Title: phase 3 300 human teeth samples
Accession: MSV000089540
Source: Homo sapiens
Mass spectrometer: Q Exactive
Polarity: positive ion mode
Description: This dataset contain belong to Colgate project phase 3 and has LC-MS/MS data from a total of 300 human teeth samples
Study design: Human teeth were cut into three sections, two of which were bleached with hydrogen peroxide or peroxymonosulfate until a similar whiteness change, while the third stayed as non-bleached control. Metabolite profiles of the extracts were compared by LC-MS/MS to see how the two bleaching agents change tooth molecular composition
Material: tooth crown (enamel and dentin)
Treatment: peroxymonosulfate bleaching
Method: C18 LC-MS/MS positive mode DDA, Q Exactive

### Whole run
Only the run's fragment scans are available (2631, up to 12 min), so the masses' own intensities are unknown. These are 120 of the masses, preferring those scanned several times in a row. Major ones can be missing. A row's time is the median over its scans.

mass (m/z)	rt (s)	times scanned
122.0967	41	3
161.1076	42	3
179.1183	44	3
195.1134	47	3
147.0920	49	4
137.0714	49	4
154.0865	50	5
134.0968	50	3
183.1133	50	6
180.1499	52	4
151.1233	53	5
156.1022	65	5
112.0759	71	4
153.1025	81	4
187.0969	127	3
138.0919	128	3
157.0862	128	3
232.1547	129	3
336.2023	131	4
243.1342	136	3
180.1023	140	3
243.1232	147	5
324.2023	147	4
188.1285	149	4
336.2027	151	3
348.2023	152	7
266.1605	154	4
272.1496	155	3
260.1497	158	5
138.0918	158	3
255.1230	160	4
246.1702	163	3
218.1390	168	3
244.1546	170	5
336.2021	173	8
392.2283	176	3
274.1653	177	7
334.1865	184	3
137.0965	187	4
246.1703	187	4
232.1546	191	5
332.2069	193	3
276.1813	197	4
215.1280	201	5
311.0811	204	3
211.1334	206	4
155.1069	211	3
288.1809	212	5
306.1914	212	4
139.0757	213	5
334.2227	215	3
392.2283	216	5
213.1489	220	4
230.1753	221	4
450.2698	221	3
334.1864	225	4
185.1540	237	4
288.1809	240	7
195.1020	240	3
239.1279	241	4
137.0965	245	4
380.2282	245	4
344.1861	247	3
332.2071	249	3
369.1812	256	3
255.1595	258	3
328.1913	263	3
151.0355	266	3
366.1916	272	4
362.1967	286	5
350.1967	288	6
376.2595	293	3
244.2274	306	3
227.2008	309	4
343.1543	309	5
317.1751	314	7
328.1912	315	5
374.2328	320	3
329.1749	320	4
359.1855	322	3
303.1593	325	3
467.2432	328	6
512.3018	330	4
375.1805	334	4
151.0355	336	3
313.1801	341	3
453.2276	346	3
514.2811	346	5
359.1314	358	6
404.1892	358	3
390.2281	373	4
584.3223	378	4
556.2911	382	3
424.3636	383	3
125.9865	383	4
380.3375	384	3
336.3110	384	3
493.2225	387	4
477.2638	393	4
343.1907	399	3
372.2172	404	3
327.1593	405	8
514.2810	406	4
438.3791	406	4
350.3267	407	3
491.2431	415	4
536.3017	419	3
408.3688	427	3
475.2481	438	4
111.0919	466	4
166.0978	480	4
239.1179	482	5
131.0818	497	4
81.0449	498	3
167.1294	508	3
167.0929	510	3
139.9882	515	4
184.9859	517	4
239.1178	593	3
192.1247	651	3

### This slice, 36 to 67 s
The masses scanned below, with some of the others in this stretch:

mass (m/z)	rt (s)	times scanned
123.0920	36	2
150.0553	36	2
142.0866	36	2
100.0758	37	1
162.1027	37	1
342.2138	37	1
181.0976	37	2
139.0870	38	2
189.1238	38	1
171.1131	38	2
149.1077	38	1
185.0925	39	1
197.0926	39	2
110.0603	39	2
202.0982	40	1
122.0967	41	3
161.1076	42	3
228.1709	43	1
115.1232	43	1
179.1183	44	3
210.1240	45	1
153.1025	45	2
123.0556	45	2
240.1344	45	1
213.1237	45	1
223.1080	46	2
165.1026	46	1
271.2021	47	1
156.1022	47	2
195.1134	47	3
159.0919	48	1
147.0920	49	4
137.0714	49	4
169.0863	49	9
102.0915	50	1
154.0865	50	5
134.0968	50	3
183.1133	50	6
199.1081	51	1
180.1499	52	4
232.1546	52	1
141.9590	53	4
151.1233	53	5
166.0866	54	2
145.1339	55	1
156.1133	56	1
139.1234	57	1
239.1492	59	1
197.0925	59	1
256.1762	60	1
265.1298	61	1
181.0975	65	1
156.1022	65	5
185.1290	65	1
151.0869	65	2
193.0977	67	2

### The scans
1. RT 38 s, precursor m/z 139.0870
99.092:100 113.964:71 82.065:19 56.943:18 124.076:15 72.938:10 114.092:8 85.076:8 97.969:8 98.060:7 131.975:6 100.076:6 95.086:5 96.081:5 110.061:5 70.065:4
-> Ion formula probably C7H11N2O+. Confidence 0.55.
Peaks:
  70.065 = C4H8N+
  82.065 = C5H8N+
  85.076 = C4H9N2+
  96.081 = C6H10N+
  98.060 = C5H8NO+
  100.076 = C5H10NO+
  110.061 = C6H8NO+

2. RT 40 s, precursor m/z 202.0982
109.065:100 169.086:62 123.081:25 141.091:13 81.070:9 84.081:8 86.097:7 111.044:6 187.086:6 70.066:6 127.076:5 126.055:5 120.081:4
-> Small ions: 141.091 C8H13O2+, 109.065 C7H9O+, 86.097 C5H12N+, 84.081 C5H10N+, 81.070 C6H9+, 70.066 C4H8N+. Formula: undetermined. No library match.

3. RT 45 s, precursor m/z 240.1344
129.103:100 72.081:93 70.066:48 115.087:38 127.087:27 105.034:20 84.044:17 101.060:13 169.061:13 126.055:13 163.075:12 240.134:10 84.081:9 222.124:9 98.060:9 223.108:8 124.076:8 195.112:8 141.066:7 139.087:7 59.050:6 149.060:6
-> Ion C11H18N3O3+, likely [M+H]+ of C11H17N3O3; structure open. Confidence 0.76.
Peaks:
  59.050 = C3H7O+
  70.066 = C4H8N+
  72.081 = C4H10N+
  84.044 = C4H6NO+
  84.081 = C5H10N+
  98.060 = C5H8NO+
  101.060 = C5H9O2+
  105.034 = C7H5O+
  115.087 = C5H11N2O+
  124.076 = C7H10NO+
  126.055 = C6H8NO2+
  127.087 = C6H11N2O+
  129.103 = C6H13N2O+
  139.087 = C7H11N2O+
  141.066 = C6H9N2O2+
  149.060 = C9H9O2+
  163.075 = C10H11O2+
  169.061 = C7H9N2O3+
  195.112 = C10H15N2O2+
  222.124 = C11H16N3O2+
  223.108 = C11H15N2O3+
  240.134 = precursor
Structure candidates for C11H17N3O3 [M+H]+, most likely first:
  O=C1CCC(C(=O)NCC(=O)N2CCCC2)N1, p=0.21
  none of these, p=0.79

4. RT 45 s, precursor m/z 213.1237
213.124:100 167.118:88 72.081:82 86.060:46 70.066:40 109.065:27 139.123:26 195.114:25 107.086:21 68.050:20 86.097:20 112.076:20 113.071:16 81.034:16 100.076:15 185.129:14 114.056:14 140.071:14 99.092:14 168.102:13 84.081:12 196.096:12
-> Ion C10H17N2O3+, likely [M+H]+ of C10H16N2O3; structure open. Confidence 0.94.
Peaks:
  68.050 = C4H6N+
  70.066 = C4H8N+
  72.081 = C4H10N+
  81.034 = C5H5O+
  84.081 = C5H10N+
  86.060 = C4H8NO+
  86.097 = C5H12N+
  99.092 = C5H11N2+
  100.076 = C5H10NO+
  107.086 = C8H11+
  109.065 = C7H9O+
  112.076 = C6H10NO+
  113.071 = C5H9N2O+
  114.056 = C5H8NO2+
  139.123 = C8H15N2+
  140.071 = C7H10NO2+
  167.118 = C9H15N2O+
  168.102 = C9H14NO2+
  185.129 = C9H17N2O2+
  195.114 = C10H15N2O2+
  213.124 = precursor

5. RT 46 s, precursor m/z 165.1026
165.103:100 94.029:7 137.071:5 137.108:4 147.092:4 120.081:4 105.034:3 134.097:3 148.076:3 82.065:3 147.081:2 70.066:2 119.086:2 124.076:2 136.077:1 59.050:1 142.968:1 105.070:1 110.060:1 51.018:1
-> Composition C9H13N2O+; not identified further. Confidence 0.99.
Peaks:
  59.050 = C3H7O+
  70.066 = C4H8N+
  82.065 = C5H8N+
  94.029 = C5H4NO+
  105.034 = C7H5O+
  105.070 = C8H9+
  110.060 = C6H8NO+
  120.081 = C8H10N+
  124.076 = C7H10NO+
  136.077 = C8H10NO+
  137.071 = C7H9N2O+
  137.108 = C8H13N2+
  147.092 = C9H11N2+
  148.076 = C9H10NO+
  165.103 = precursor

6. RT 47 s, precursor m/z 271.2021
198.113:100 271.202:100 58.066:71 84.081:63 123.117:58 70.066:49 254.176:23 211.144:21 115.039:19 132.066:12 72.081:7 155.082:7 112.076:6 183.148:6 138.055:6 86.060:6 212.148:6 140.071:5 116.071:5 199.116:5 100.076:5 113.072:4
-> Ion C14H27N2O3+, likely [M+H]+ of C14H26N2O3; structure open. Confidence 0.98.
Peaks:
  58.066 = C3H8N+
  70.066 = C4H8N+
  72.081 = C4H10N+
  84.081 = C5H10N+
  86.060 = C4H8NO+
  100.076 = C5H10NO+
  112.076 = C6H10NO+
  113.072 = C5H9N2O+
  115.039 = C5H7O3+
  116.071 = C5H10NO2+
  123.117 = C9H15+
  132.066 = C5H10NO3+
  138.055 = C7H8NO2+
  140.071 = C7H10NO2+
  155.082 = C7H11N2O2+
  198.113 = C10H16NO3+
  211.144 = C11H19N2O2+
  254.176 = C14H24NO3+
  271.202 = precursor
Structure candidates for C14H26N2O3 [M+H]+, most likely first:
  COC(=O)CCC(=O)NC1CC(C)(C)NC(C)(C)C1, p=0.19
  CC1(C)CC(NC(=O)CCCC(=O)O)CC(C)(C)N1, p=0.13
  none of these, p=0.68

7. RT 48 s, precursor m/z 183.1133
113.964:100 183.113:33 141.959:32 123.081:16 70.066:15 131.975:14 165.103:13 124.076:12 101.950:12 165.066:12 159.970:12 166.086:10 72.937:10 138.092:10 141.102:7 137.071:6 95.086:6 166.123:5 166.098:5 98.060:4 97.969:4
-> Ion formula probably C9H15N2O2+. This scan alone may not settle the call. Some main peaks are unassigned, so the spectrum may be mixed.

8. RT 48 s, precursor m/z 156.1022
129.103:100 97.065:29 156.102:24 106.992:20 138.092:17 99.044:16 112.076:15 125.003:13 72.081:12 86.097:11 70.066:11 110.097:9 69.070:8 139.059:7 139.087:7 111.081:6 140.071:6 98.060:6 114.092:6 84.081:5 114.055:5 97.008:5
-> Ion C8H14NO2+, likely [M+H]+ of C8H13NO2; structure open.

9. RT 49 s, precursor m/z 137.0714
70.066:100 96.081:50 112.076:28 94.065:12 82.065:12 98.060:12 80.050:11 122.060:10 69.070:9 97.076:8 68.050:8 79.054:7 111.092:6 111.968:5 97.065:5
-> Ion formula probably C7H9N2O+. Confidence 0.54.
Peaks:
  68.050 = C4H6N+
  69.070 = C5H9+
  70.066 = C4H8N+
  79.054 = C6H7+
  80.050 = C5H6N+
  82.065 = C5H8N+
  94.065 = C6H8N+
  97.065 = C6H9O+
  98.060 = C5H8NO+
Structure candidates for C7H10N2O2 [M+H-H2O]+, most likely first:
  Cyclo-prolylglycine, O=C1NCC(=O)N2CCCC12, p=0.27
  none of these, p=0.73

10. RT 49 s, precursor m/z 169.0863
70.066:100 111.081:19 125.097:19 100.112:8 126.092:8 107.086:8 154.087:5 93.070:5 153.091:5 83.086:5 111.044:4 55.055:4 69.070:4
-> Losses from the precursor: CO2 to 125.097. Small ions: 125.097 C8H13O+, 111.081 C7H11O+, 107.086 C8H11+, 93.070 C7H9+. Formula: undetermined. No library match.

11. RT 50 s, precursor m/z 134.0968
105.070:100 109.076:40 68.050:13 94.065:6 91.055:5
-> Ion C9H12N+, likely [M+H]+ of C9H11N; structure open. Confidence 0.79.
Peaks:
  68.050 = C4H6N+
  91.055 = C7H7+
  94.065 = C6H8N+
  105.070 = C8H9+
Structure candidates for C9H11N [M+H]+, most likely first:
  Tetrahydroisoquinoline, c1ccc2c(c1)CCNC2, p=0.20
  none of these, p=0.80

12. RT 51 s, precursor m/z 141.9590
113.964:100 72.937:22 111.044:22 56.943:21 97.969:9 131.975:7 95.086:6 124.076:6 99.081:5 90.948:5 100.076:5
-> Likely iron adduct ion: FeC3H4NO2+. Confidence 0.97.

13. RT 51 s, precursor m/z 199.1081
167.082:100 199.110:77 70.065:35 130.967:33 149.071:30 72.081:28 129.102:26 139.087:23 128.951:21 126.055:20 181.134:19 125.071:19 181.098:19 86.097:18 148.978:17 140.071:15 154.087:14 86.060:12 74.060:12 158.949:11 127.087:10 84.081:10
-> Composition C9H15N2O3+; not identified further. Confidence 1.00.
Peaks:
  70.065 = C4H8N+
  72.081 = C4H10N+
  74.060 = C3H8NO+
  84.081 = C5H10N+
  86.060 = C4H8NO+
  86.097 = C5H12N+
  125.071 = C6H9N2O+
  126.055 = C6H8NO2+
  127.087 = C6H11N2O+
  129.102 = C6H13N2O+
  139.087 = C7H11N2O+
  140.071 = C7H10NO2+
  149.071 = C8H9N2O+
  154.087 = C8H12NO2+
  167.082 = C8H11N2O2+
  181.098 = C9H13N2O2+
  199.110 = precursor

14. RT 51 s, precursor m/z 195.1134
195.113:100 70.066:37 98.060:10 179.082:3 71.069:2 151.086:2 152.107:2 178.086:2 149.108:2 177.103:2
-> Tentatively O=C1C2CCCN2C(=O)C2CCCN12 or a related isomer (C10H14N2O2, [M+H]+). Confidence 0.54.
Peaks:
  70.066 = C4H8N+
  98.060 = C5H8NO+
  149.108 = C9H13N2+
  151.086 = C8H11N2O+
  152.107 = C9H14NO+
  177.103 = C10H13N2O+
  178.086 = C10H12NO2+
  179.082 = C9H11N2O2+
  195.113 = precursor

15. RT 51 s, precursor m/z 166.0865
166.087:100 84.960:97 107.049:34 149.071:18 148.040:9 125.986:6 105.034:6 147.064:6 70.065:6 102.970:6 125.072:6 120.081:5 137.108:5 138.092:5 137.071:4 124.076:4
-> Composition C9H12NO2+; not identified further. May be an in-source fragment.

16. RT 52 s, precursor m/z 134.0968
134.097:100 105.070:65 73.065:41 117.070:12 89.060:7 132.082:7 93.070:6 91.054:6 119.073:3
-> Composition C9H12N+; not identified further. Confidence 1.00.
Peaks:
  91.054 = C7H7+
  93.070 = C7H9+
  105.070 = C8H9+
  117.070 = C9H9+
  134.097 = precursor

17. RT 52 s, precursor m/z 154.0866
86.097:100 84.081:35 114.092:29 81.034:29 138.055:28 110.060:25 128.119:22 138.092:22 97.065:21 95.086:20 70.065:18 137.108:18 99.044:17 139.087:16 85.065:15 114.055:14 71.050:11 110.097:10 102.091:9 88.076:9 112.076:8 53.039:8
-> Composition C8H12NO2+; not identified further. Confidence 0.92.
Peaks:
  53.039 = C4H5+
  70.065 = C4H8N+
  71.050 = C4H7O+
  81.034 = C5H5O+
  84.081 = C5H10N+
  85.065 = C5H9O+
  88.076 = C4H10NO+
  95.086 = C7H11+
  97.065 = C6H9O+
  99.044 = C5H7O2+
  110.060 = C6H8NO+
  110.097 = C7H12N+
  112.076 = C6H10NO+
  114.055 = C5H8NO2+
  138.055 = C7H8NO2+

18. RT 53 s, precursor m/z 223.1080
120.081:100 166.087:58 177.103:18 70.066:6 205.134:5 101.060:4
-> Appears at about the same time as scan 3, and together they fit one molecule, C11H17N3O3, as [M+H]+ there and [M+H-NH3]+ here. Going by this scan only: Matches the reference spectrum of Glycyl-L-phenylalanine. Formula C11H14N2O3, ion [M+H]+, structure NCC(=O)NC(Cc1ccccc1)C(=O)O.
Peaks:
  120.081 = C8H10N+ phenylalanine immonium
  166.087 = C9H12NO2+ (piece *NC(Cc1ccccc1)C(=O)O)
  177.103 = C10H13N2O+

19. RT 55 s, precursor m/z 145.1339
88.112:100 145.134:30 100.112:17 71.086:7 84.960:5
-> Ion C7H17N2O+, likely [M+H]+ of C7H16N2O; structure open. Confidence 0.99.
Peaks:
  71.086 = C5H11+
  88.112 = C5H14N+
  100.112 = C6H14N+
  145.134 = precursor

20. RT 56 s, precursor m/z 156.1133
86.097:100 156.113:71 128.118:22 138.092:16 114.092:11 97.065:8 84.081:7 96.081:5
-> Ion C7H14N3O+, likely [M+H]+ of C7H13N3O; structure open. Confidence 0.95.
Peaks:
  84.081 = C5H10N+
  86.097 = C5H12N+
  96.081 = C6H10N+
  97.065 = C6H9O+
  114.092 = C6H12NO+
  128.118 = C6H14N3+
  156.113 = precursor
Structure candidates for C7H13N3O [M+H]+, most likely first:
  2-amino-4-(2-methylpropyl)-1,4-dihydroimidazol-5-one, CC(C)CC1N=C(N)NC1=O, p=0.23
  2-amino-4-butyl-1,4-dihydroimidazol-5-one, CCCCC1N=C(N)NC1=O, p=0.08
  4-imino-5-(2-methylpropyl)imidazolidin-2-one, CC(C)CC1NC(=O)NC1=N, p=0.04
  none of these, p=0.65

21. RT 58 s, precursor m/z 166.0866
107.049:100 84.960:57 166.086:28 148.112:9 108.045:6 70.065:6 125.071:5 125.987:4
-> Composition C9H12NO2+; not identified further. Confidence 0.99.
Peaks:
  70.065 = C4H8N+
  107.049 = C7H7O+
  108.045 = C6H6NO+
  166.086 = precursor

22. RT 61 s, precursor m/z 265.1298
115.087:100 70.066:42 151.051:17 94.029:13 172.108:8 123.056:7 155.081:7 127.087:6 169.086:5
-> Composition C12H17N4O3+; not identified further. Confidence 0.98.
Peaks:
  70.066 = C4H8N+
  94.029 = C5H4NO+
  115.087 = C5H11N2O+
  123.056 = C6H7N2O+
  127.087 = C6H11N2O+
  151.051 = C7H7N2O2+
  155.081 = C7H11N2O2+
  169.086 = C9H13O3+
  172.108 = C7H14N3O2+

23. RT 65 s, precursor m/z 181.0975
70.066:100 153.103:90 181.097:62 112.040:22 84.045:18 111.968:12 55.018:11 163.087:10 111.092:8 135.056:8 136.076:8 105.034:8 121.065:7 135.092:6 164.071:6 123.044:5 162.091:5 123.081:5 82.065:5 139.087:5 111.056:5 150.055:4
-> Composition C9H13N2O2+; not identified further. Confidence 0.99.
Peaks:
  55.018 = C3H3O+
  70.066 = C4H8N+
  82.065 = C5H8N+
  84.045 = C4H6NO+
  105.034 = C7H5O+
  111.056 = C5H7N2O+
  111.092 = C6H11N2+
  112.040 = C5H6NO2+
  121.065 = C8H9O+
  123.044 = C7H7O2+
  135.056 = C7H7N2O+
  135.092 = C8H11N2+
  136.076 = C8H10NO+
  139.087 = C7H11N2O+
  150.055 = C8H8NO2+
  153.103 = C8H13N2O+
  163.087 = C9H11N2O+
  164.071 = C9H10NO2+
  181.097 = precursor

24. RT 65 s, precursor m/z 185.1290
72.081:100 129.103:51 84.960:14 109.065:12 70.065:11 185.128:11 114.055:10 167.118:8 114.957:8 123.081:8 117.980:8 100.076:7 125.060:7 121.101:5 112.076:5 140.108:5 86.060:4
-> Ion C9H17N2O2+, likely [M+H]+ of C9H16N2O2; structure open. Confidence 0.89.
Peaks:
  70.065 = C4H8N+
  72.081 = C4H10N+
  86.060 = C4H8NO+
  100.076 = C5H10NO+
  109.065 = C7H9O+
  112.076 = C6H10NO+
  114.055 = C5H8NO2+
  125.060 = C7H9O2+
  129.103 = C6H13N2O+
  140.108 = C8H14NO+
  167.118 = C9H15N2O+
  185.128 = precursor
Structure candidates for C9H16N2O2 [M+H]+, most likely first:
  N-(2-oxo-2-pyrrolidin-1-ylethyl)propanamide, CCC(=O)NCC(=O)N1CCCC1, p=0.14
  none of these, p=0.86

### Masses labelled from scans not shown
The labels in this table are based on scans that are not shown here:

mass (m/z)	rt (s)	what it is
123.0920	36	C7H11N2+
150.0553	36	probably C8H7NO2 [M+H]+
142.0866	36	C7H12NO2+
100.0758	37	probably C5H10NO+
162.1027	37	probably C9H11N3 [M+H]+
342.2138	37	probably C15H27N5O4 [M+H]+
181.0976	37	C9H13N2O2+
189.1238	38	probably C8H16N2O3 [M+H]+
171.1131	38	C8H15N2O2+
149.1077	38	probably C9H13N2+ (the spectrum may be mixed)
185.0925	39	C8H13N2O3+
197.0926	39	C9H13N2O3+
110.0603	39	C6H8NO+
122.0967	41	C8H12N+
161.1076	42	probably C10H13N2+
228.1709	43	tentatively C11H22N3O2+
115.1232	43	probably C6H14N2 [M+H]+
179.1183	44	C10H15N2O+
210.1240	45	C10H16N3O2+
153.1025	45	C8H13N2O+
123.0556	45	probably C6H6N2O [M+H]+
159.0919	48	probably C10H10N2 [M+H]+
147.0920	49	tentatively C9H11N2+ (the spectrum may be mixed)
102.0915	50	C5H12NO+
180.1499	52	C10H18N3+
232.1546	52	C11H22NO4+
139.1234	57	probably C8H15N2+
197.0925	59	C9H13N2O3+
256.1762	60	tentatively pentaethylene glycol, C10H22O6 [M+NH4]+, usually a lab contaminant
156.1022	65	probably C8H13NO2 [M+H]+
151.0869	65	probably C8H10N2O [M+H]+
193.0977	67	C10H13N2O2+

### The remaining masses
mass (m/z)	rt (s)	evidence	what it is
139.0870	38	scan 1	tentatively C7H11N2O+
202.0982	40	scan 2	unknown
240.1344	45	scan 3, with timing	probably [M+NH4]+ of the molecule that gives 223.1080 (putatively Glycyl-L-phenylalanine)
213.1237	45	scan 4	probably C10H16N2O3 [M+H]+
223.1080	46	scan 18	putatively Glycyl-L-phenylalanine, C11H14N2O3 [M+H]+
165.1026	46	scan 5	C9H13N2O+
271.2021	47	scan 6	probably C14H26N2O3 [M+H]+
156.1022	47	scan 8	probably C8H13NO2 [M+H]+
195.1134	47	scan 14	tentatively O=C1C2CCCN2C(=O)C2CCCN12 or an isomer, C10H14N2O2 [M+H]+
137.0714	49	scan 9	tentatively C7H9N2O+
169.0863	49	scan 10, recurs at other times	unknown (perhaps background, or a peak's tail)
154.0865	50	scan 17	C8H12NO2+
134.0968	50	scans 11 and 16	probably C9H11N [M+H]+
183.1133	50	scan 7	tentatively C9H15N2O2+ (the spectrum may be mixed)
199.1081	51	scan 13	C9H15N2O3+
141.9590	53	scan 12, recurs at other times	probably an iron adduct ion (perhaps background, or a peak's tail)
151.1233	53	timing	probably [M+NH4]+ of the molecule that gives 134.0968 (C9H11N)
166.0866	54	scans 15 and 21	probably C9H12NO2+
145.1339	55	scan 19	probably C7H16N2O [M+H]+
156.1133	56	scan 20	probably C7H13N3O [M+H]+
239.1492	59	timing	probably [M+H]+ of the molecule that gives 256.1762 (tentatively pentaethylene glycol), usually a lab contaminant
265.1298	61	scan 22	C12H17N4O3+
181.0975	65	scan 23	C9H13N2O2+
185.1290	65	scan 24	probably C9H16N2O2 [M+H]+

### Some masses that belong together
- At 46 s, 2 masses probably come from one molecule, putatively Glycyl-L-phenylalanine (C11H14N2O3): 223.1080 [M+H]+ and 240.1344 [M+NH4]+.
- At 50 s, 2 masses probably come from one molecule, C9H11N: 134.0968 [M+H]+ and 151.1233 [M+NH4]+.
- At 60 s, 2 masses probably come from one molecule, tentatively pentaethylene glycol (C10H22O6), usually a lab contaminant: 256.1762 [M+NH4]+ and 239.1492 [M+H]+.